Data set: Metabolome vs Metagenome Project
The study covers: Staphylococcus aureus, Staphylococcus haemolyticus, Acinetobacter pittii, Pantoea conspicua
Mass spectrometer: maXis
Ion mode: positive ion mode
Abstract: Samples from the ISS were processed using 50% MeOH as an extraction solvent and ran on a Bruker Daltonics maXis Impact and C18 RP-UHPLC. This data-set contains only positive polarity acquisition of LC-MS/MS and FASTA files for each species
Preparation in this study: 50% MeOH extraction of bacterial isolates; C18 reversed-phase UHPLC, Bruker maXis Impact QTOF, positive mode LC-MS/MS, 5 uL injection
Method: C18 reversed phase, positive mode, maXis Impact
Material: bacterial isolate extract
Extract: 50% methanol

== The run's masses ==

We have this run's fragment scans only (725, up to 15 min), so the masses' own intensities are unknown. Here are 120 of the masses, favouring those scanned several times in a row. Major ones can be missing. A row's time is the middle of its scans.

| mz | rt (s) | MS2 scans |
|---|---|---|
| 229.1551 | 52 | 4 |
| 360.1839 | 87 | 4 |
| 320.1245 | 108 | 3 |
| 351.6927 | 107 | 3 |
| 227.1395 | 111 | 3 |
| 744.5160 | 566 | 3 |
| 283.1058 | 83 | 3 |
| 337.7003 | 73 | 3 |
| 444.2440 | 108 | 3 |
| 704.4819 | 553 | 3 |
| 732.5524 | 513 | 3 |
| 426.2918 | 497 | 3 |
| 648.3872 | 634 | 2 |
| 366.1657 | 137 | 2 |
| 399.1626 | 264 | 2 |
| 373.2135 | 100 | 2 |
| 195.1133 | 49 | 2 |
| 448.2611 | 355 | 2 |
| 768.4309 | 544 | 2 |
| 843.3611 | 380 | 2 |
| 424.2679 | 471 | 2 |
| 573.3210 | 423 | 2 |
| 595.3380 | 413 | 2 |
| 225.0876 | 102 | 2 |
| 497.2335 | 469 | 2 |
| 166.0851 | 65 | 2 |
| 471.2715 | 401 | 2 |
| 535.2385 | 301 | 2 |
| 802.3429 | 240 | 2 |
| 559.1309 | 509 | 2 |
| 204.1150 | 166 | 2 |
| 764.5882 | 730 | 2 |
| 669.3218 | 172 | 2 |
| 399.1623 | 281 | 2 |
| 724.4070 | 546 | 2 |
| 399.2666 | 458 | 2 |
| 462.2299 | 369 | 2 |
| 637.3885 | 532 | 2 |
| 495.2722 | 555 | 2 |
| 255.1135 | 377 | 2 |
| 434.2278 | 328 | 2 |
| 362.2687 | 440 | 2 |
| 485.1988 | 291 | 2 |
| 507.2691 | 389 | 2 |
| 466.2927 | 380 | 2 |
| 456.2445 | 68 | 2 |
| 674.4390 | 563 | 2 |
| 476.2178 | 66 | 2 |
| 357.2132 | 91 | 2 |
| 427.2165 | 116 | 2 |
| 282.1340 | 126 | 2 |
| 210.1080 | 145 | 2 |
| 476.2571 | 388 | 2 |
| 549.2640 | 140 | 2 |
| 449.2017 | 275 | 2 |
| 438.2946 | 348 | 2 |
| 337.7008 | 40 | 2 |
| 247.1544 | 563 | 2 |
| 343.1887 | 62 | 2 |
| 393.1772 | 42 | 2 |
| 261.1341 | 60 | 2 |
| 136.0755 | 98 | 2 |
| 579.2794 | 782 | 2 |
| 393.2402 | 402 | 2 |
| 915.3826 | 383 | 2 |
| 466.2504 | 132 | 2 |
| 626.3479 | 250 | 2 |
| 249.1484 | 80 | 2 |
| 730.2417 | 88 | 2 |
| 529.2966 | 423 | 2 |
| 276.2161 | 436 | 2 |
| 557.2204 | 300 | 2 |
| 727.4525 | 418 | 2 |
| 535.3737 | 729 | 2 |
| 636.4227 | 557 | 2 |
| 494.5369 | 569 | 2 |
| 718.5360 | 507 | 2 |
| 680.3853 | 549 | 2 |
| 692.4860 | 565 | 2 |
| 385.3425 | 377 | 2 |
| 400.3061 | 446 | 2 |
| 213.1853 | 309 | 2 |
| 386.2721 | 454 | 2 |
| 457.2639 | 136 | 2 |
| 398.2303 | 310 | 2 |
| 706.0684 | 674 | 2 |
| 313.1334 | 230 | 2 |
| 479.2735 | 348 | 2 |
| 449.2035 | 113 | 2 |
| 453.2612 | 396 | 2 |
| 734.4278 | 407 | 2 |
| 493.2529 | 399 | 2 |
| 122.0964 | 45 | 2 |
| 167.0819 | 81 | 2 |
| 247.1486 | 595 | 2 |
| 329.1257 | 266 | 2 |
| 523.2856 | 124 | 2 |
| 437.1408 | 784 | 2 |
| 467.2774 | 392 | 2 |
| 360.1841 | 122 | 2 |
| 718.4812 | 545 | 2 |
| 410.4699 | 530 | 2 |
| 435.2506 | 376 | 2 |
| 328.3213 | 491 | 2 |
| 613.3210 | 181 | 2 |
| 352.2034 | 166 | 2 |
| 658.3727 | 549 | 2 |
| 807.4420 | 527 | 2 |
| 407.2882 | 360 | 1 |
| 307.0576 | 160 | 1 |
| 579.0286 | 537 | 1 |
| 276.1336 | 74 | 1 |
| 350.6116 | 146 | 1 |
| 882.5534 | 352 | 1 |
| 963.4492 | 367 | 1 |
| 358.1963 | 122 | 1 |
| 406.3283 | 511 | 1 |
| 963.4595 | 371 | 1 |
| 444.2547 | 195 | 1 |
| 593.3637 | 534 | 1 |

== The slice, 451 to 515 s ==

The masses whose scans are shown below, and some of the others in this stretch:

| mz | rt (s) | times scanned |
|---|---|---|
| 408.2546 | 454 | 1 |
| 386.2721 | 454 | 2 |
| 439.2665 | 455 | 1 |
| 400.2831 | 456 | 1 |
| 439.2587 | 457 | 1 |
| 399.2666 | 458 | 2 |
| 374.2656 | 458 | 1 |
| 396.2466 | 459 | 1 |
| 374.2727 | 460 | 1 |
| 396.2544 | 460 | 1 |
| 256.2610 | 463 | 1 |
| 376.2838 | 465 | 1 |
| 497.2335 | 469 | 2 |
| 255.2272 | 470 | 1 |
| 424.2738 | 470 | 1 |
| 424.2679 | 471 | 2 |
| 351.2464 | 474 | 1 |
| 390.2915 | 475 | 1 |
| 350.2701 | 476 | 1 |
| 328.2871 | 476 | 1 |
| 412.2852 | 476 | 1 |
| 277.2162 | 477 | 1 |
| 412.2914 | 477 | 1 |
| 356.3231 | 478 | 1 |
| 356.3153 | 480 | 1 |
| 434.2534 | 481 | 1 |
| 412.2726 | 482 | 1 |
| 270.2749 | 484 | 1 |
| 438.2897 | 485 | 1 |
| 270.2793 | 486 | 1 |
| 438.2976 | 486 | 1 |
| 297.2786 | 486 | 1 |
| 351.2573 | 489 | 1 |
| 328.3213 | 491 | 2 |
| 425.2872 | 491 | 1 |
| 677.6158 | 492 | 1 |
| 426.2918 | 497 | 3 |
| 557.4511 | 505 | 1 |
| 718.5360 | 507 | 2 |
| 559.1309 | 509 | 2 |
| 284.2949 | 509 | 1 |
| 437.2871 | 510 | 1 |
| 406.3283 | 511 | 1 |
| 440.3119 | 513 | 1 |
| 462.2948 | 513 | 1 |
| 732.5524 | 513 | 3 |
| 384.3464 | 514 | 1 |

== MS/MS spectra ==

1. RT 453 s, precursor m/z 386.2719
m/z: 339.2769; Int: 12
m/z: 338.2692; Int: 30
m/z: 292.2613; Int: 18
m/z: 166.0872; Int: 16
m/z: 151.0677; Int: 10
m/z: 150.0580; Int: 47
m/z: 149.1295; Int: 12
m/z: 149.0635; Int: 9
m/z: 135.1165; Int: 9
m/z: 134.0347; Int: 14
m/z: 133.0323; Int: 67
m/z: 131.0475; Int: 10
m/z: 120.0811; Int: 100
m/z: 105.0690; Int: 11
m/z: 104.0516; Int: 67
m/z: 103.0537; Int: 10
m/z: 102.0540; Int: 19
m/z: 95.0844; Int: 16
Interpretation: Ion C21H40NO3S+, likely [M+H]+ of C21H39NO3S; structure open. Likely class: Carboxylic acids and derivatives.
Assigned peaks: 95.0844: C7H11+ | 102.0540: C4H8NO2+ | 103.0537: C8H7+ | 105.0690: C8H9+ | 120.0811: C8H10N+ | 133.0323: C5H9O2S+ | 135.1165: C10H15+ | 149.0635: C6H13O2S+ | 150.0580: C5H12NO2S+ | 338.2692: C20H36NO3+ loss of CH4S

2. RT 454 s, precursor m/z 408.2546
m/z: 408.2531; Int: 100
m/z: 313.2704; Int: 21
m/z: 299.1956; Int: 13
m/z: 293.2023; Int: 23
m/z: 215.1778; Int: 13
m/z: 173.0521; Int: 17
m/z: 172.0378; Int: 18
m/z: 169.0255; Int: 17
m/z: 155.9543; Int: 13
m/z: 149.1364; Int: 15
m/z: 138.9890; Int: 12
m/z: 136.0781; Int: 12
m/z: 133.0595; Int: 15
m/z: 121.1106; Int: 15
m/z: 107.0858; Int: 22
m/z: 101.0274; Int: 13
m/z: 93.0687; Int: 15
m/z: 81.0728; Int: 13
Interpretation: Elutes with scan 1, and the two masses fit one molecule, C21H39NO3S, as [M+H]+ there and [M+Na]+ here. The ion is then C21H39NNaO3S+.

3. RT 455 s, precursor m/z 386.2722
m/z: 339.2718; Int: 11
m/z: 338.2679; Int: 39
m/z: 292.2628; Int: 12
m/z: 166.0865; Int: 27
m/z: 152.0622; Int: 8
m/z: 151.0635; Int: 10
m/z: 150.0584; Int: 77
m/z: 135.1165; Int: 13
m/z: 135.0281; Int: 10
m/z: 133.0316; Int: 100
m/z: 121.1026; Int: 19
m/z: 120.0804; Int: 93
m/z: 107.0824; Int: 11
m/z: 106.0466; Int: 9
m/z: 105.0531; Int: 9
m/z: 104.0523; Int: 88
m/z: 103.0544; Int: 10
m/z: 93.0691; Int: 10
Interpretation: Probably FA 16:1 amide of methionine, C21H39NO3S, as [M+H]+. A better scan would help confirm this.
Assigned peaks: 93.0691: C7H9+ | 103.0544: C8H7+ | 104.0523: C4H10NS+ | 120.0804: C8H10N+ | 133.0316: C5H9O2S+ | 135.1165: C10H15+ | 150.0584: C5H12NO2S+ | 166.0865: C9H12NO2+ | 292.2628: C19H34NO+ loss of C2H6O2S | 338.2679: C20H36NO3+ loss of CH4S

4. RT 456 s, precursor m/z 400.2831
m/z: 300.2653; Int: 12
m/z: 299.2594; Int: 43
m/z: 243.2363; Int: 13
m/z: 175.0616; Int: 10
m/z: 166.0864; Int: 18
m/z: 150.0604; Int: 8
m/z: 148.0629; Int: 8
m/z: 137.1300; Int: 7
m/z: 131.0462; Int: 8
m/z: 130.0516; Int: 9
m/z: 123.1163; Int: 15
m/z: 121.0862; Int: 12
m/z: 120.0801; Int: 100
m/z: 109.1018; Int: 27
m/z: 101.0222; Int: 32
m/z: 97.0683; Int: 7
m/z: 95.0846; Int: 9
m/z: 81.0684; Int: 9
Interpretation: Ion C25H38NO3+, likely [M+H]+ of C25H37NO3; structure open. Likely class: Carboxylic acids and derivatives.
Assigned peaks: 95.0846: C7H11+ | 101.0222: C4H5O3+ | 109.1018: C8H13+ | 120.0801: C8H10N+ | 123.1163: C9H15+ | 166.0864: C9H12NO2+ | 175.0616: C10H9NO2+•

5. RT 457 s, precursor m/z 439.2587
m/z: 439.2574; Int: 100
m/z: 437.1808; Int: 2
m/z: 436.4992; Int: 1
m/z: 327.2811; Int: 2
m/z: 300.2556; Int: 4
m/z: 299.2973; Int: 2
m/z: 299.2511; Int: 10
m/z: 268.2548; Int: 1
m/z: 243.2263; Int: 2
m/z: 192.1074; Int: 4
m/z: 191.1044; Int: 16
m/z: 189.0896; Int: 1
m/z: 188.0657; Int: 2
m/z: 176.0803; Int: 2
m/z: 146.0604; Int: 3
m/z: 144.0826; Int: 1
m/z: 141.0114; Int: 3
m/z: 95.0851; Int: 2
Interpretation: By mass alone: 95.0851 C7H11+.

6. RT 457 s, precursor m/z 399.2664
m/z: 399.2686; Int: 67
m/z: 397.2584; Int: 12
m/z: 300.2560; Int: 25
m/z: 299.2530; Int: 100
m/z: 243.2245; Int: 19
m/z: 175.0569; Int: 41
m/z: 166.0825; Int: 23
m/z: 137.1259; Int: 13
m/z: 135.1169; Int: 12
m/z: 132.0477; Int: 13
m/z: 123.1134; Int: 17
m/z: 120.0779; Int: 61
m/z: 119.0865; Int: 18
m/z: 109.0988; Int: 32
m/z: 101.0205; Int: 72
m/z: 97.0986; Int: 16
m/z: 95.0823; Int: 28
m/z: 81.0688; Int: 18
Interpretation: By mass alone: 135.1169 C10H15+.

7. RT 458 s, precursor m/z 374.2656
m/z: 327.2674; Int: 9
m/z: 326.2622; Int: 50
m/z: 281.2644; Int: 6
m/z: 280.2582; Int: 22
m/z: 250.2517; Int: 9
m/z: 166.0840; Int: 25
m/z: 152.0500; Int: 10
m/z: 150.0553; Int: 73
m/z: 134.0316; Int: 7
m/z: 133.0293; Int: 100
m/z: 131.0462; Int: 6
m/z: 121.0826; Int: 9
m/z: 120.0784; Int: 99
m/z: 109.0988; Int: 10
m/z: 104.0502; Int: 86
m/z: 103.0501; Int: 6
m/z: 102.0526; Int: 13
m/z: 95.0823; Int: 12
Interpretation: Precursor loses CH4S to 326.2622. By mass alone: 104.0502 C7H6N+, 103.0501 C3H7N2O2+.

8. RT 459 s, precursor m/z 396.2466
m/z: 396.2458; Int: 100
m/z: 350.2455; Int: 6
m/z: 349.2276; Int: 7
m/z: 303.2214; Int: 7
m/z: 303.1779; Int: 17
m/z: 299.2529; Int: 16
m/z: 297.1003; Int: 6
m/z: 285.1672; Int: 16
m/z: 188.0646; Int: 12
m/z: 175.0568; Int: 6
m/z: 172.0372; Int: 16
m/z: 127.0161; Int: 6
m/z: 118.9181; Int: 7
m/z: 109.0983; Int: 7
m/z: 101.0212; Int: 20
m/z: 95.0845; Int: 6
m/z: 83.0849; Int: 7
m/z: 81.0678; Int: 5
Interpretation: By mass alone: 83.0849 C6H11+.

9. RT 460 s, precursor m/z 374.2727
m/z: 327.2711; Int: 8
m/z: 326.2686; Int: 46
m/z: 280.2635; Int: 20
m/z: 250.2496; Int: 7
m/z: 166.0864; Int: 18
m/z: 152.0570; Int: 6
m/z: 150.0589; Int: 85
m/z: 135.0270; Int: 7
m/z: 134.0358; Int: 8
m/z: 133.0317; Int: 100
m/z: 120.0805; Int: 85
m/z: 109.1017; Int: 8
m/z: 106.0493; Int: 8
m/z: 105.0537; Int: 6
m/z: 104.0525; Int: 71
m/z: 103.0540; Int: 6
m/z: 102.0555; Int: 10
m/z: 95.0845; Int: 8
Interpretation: Ion C20H40NO3S+, likely [M+H]+ of C20H39NO3S; structure open.
Assigned peaks: 95.0845: C7H11+ | 102.0555: C4H8NO2+ | 103.0540: C8H7+ | 104.0525: C4H10NS+ | 106.0493: C3H8NO3+ | 109.1017: C8H13+ | 120.0805: C8H10N+ | 133.0317: C5H9O2S+ | 135.0270: C8H7S+ | 150.0589: C5H12NO2S+ | 166.0864: C9H12NO2+ | 280.2635: C18H34NO+ loss of C2H6O2S | 326.2686: C19H36NO3+ loss of CH4S

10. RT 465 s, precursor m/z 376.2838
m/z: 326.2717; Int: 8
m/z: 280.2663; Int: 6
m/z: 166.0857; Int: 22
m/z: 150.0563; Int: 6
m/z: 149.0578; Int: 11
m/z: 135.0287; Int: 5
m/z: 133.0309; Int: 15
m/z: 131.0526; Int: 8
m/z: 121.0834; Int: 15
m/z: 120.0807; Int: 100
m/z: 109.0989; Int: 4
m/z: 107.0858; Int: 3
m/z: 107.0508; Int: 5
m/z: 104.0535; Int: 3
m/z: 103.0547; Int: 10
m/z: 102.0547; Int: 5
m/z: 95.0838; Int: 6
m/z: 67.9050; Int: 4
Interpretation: Ion C23H38NO3+, likely [M+H]+ of C23H37NO3; structure open.
Assigned peaks: 102.0547: C4H8NO2+ | 103.0547: C8H7+ | 120.0807: C8H10N+ | 166.0857: C9H12NO2+
Chance of each structure for C23H37NO3 [M+H]+: N-Tetradecanoylphenylalanine, CCCCCCCCCCCCCC(=O)NC(Cc1ccccc1)C(=O)O 33% | other 67%

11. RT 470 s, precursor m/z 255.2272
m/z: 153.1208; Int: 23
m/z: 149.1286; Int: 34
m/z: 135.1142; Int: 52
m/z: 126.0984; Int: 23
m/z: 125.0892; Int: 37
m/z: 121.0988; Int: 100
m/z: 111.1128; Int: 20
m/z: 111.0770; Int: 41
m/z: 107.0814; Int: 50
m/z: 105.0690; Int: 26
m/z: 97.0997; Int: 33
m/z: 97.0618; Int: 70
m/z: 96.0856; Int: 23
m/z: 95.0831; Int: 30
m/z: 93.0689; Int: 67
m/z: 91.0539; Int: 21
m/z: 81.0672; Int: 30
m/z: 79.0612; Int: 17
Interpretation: Unknown.

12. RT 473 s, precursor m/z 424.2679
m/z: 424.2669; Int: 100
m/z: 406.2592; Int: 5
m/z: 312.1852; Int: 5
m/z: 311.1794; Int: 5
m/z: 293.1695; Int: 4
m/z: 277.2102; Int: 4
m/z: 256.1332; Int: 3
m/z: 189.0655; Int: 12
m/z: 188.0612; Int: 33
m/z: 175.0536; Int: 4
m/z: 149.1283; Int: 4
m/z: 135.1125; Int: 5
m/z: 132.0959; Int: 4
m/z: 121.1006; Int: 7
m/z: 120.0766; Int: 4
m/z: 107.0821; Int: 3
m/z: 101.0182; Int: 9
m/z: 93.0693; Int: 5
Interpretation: By mass alone: 149.1283 C6H17N2O2+, 135.1125 C5H15N2O2+, 121.1006 C9H13+, 93.0693 C7H9+.

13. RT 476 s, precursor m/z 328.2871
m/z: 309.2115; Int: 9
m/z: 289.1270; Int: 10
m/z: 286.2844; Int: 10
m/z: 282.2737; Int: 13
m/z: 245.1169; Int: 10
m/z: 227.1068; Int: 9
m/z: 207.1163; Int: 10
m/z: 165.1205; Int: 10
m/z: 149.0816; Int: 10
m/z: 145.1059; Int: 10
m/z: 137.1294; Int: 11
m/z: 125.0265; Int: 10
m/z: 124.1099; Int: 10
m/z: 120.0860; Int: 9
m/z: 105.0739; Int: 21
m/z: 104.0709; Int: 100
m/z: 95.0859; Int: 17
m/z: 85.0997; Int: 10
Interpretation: By mass alone: 104.0709 C4H10NO2+, 95.0859 C7H11+.

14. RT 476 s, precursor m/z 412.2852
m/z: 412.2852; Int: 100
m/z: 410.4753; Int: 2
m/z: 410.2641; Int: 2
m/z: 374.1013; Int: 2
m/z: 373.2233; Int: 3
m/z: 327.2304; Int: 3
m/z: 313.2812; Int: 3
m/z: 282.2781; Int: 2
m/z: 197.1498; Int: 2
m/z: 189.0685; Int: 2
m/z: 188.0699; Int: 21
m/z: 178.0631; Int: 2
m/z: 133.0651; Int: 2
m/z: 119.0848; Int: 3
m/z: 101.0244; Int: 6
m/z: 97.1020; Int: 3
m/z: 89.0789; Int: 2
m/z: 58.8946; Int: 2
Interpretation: Tentative composition C26H38NO3+.
Assigned peaks: 97.1020: C7H13+ | 119.0848: C9H11+ | 133.0651: C9H9O+ | 188.0699: C11H10NO2+ | 189.0685: C15H9+ | 327.2304: C22H31O2+ loss of C4H7NO | 412.2852: C26H38NO3+ (precursor)

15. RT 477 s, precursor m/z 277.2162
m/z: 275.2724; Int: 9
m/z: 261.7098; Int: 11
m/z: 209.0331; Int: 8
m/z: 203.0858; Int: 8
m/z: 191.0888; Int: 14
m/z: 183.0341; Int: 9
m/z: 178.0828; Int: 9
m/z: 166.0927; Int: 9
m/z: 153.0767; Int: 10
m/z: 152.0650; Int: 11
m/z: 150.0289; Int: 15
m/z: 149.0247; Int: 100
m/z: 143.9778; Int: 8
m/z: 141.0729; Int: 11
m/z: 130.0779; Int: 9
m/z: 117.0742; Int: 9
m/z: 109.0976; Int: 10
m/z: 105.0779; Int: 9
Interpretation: Tentative composition C18H29O2+. Much of the strong signal is not assigned to this ion.

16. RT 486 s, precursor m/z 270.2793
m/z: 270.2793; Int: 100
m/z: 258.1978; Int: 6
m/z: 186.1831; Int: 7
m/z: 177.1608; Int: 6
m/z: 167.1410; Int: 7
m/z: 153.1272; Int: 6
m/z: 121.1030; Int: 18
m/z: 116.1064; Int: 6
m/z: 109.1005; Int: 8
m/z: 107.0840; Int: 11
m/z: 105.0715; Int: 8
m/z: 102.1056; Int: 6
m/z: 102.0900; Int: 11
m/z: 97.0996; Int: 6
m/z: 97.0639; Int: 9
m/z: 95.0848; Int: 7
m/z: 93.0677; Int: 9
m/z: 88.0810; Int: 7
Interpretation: Ion formula C17H36NO+; adduct and structure open.

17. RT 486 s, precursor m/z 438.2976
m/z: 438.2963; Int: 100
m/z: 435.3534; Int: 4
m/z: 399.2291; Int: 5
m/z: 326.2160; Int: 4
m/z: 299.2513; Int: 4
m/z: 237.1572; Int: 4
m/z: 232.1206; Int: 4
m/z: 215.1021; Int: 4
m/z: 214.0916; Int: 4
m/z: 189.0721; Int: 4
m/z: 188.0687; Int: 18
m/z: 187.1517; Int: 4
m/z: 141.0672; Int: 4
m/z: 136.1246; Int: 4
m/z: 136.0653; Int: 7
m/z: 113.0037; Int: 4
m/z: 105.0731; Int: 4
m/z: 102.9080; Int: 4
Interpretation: Formula candidates: C21H45NO6P+ 0.21.

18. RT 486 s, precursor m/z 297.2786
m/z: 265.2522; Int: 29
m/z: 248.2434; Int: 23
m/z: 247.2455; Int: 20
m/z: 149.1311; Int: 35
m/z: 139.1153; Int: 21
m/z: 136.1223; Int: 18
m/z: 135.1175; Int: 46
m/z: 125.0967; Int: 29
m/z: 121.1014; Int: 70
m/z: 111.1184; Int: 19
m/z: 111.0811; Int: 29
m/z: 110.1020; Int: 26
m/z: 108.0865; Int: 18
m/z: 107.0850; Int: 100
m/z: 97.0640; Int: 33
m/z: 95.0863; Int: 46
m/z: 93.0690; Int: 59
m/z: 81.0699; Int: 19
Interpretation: Ion C19H37O2+, likely [M+H]+ of C19H36O2; structure open.
Assigned peaks: 81.0699: C6H9+ | 93.0690: C7H9+ | 95.0863: C7H11+ | 97.0640: C6H9O+ | 107.0850: C8H11+ | 111.0811: C7H11O+ loss of C12H26O | 121.1014: C9H13+ | 125.0967: C8H13O+ loss of C11H24O | 135.1175: C10H15+ | 265.2522: C18H33O+ loss of CH4O

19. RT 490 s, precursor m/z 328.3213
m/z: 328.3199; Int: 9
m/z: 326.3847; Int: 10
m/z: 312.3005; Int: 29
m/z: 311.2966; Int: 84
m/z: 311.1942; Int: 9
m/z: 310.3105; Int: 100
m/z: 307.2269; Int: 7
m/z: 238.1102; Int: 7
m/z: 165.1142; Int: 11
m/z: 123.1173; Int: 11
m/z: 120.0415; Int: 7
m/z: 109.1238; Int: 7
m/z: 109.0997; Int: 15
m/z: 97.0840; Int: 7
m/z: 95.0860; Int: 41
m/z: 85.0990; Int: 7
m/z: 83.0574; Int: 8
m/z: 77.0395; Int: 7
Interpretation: Tentatively NAE 18:0, CCCCCCCCCCCCCCCCCC(=O)NCCO or a related isomer (C20H41NO2, [M+H]+).
Assigned peaks: 95.0860: C7H11+ | 123.1173: C9H15+ | 310.3105: C20H40NO+ loss of H2O | 328.3199: C20H42NO2+ (precursor)

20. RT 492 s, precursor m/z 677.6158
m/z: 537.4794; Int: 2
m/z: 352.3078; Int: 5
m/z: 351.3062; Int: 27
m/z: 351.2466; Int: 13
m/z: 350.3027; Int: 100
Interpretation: Appears at about the same time as scan 19, and the two masses fit one molecule, C20H41NO2, as [M+H]+ there and [2M+Na]+ here. Tentatively NAE 18:0, CCCCCCCCCCCCCCCCCC(=O)NCCO or a related isomer (C20H41NO2, [2M+Na]+). Another ion of the same compound would help confirm this.
Assigned peaks: 350.3027: C20H41NNaO2+

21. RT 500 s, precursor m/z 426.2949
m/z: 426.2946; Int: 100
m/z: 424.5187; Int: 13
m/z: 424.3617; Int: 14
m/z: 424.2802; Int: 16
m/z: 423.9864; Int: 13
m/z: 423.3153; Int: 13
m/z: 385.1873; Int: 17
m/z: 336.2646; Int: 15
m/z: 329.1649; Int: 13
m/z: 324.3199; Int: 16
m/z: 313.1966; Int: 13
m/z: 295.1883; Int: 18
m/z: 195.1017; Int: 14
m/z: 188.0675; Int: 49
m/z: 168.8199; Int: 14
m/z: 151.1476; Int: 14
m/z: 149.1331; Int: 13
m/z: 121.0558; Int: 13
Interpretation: By mass alone: 151.1476 C11H19+, 149.1331 C11H17+.

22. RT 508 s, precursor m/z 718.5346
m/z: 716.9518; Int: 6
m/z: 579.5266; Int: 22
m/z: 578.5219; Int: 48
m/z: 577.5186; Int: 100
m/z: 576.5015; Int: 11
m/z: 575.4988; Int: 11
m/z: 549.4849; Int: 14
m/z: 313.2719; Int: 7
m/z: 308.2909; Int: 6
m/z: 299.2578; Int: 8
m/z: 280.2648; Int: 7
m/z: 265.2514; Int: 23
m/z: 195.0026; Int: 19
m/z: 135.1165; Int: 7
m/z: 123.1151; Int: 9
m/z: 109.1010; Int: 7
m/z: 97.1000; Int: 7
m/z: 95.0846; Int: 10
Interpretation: [M+H]+ of PE 34:1, C39H76NO8P (rule-based lipid annotation). Only the total of carbons and double bonds is known.
Assigned peaks: 95.0846: C7H11+ | 109.1010: C8H13+ | 135.1165: C10H15+ | 265.2514: C18H33O+ | 280.2648: C18H34NO+ | 299.2578: C18H35O3+ | 313.2719: C19H37O3+ | 549.4849: C35H65O4+ loss of C4H12NO4P | 577.5186: C37H69O4+ loss of C2H8NO4P

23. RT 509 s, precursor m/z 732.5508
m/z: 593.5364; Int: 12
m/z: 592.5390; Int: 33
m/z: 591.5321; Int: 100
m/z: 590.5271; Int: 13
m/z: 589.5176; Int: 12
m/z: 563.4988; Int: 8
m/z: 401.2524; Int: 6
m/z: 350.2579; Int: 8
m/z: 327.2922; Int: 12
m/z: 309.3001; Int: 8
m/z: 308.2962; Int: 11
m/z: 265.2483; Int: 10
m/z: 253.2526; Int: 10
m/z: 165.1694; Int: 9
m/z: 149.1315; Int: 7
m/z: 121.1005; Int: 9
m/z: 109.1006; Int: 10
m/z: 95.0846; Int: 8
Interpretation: Level 3: PE 35:1 | C40H78NO8P | [M+H]+.
Assigned peaks: 95.0846: C7H11+ | 109.1006: C8H13+ | 121.1005: C9H13+ | 149.1315: C11H17+ | 253.2526: C17H33O+ | 308.2962: C20H38NO+ | 327.2922: C23H37N+• | 589.5176: C38H69O4+ | 590.5271: C34H73NO4P+ loss of C6H6O4 | 591.5321: C38H71O4+ loss of C2H8NO4P | 592.5390: C34H75NO4P+ loss of C6H4O4

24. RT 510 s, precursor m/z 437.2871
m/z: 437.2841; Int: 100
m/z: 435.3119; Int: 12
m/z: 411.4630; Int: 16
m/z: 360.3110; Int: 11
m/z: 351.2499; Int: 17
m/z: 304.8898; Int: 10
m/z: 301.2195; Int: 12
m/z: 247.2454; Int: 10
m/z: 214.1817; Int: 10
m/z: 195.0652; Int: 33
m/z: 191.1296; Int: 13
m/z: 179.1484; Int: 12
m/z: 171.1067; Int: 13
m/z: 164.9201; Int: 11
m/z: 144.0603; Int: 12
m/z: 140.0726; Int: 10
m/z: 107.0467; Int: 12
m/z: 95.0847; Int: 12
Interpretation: By mass alone: 95.0847 C7H11+.

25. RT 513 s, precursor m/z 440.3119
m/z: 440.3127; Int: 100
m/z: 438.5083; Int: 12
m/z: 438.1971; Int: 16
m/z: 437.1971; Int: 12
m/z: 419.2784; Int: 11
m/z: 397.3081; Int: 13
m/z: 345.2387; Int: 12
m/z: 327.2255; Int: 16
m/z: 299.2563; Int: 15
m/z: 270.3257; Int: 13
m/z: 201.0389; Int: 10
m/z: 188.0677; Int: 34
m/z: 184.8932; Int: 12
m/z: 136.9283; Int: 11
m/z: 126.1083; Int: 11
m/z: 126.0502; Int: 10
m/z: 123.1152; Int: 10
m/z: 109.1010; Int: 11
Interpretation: Tentative composition C26H43NNaO3+. Another ion of the same compound would help confirm this.

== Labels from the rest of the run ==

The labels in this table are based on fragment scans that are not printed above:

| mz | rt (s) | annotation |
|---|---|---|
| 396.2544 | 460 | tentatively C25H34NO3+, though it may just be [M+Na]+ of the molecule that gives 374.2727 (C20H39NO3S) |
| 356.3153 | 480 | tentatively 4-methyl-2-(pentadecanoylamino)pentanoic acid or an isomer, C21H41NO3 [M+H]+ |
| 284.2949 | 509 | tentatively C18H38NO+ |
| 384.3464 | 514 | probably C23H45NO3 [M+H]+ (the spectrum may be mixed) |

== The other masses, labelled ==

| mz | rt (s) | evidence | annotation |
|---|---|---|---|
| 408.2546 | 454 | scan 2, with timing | probably [M+Na]+ of the molecule that gives 386.2721 (likely FA 16:1 amide of methionine) |
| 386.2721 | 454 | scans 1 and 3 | likely FA 16:1 amide of methionine, C21H39NO3S [M+H]+ |
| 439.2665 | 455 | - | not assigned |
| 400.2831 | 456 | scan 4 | probably C25H37NO3 [M+H]+ |
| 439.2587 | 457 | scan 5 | not assigned |
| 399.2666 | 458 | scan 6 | not assigned |
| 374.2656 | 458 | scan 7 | not assigned |
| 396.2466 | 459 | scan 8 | not assigned |
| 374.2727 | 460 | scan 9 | probably C20H39NO3S [M+H]+ |
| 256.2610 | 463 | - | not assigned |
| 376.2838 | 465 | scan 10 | probably C23H37NO3 [M+H]+ |
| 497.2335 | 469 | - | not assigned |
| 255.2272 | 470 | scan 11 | not assigned |
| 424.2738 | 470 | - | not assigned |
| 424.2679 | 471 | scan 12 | not assigned |
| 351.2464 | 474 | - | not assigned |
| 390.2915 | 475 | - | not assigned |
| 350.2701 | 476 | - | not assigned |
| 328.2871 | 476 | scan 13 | not assigned |
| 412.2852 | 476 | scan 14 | tentatively C26H38NO3+ |
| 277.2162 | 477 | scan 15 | tentatively C18H29O2+ (the spectrum may be mixed) |
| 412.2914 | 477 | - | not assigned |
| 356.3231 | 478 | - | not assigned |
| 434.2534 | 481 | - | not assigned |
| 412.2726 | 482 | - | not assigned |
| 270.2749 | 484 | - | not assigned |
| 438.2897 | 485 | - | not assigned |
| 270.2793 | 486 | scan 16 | probably C17H36NO+ |
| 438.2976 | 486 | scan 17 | not assigned |
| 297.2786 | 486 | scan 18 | probably C19H36O2 [M+H]+ |
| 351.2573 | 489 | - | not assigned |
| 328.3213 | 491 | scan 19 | tentatively NAE 18:0 or an isomer, C20H41NO2 [M+H]+ |
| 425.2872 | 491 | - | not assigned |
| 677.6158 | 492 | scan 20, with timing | probably [2M+Na]+ of the molecule that gives 328.3213 (tentatively NAE 18:0 or an isomer) |
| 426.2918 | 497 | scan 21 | not assigned |
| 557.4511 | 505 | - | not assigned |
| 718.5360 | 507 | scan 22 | PE 34:1, C39H76NO8P [M+H]+ |
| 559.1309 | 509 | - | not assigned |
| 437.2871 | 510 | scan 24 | not assigned |
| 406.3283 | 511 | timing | probably [M+Na]+ of the molecule that gives 384.3464 (C23H45NO3) |
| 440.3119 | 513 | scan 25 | tentatively C26H43NNaO3+ |
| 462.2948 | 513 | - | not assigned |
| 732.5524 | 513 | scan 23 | PE 35:1, C40H78NO8P [M+H]+ |

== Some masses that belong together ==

- At 454 s, 2 masses probably come from one molecule, likely FA 16:1 amide of methionine (C21H39NO3S): 386.2721 [M+H]+ and 408.2546 [M+Na]+.
- At 491 s, 2 masses probably come from one molecule, tentatively NAE 18:0 or an isomer (C20H41NO2): 328.3213 [M+H]+ and 677.6158 [2M+Na]+.
- At 514 s, 2 masses probably come from one molecule, C23H45NO3: 384.3464 [M+H]+ and 406.3283 [M+Na]+.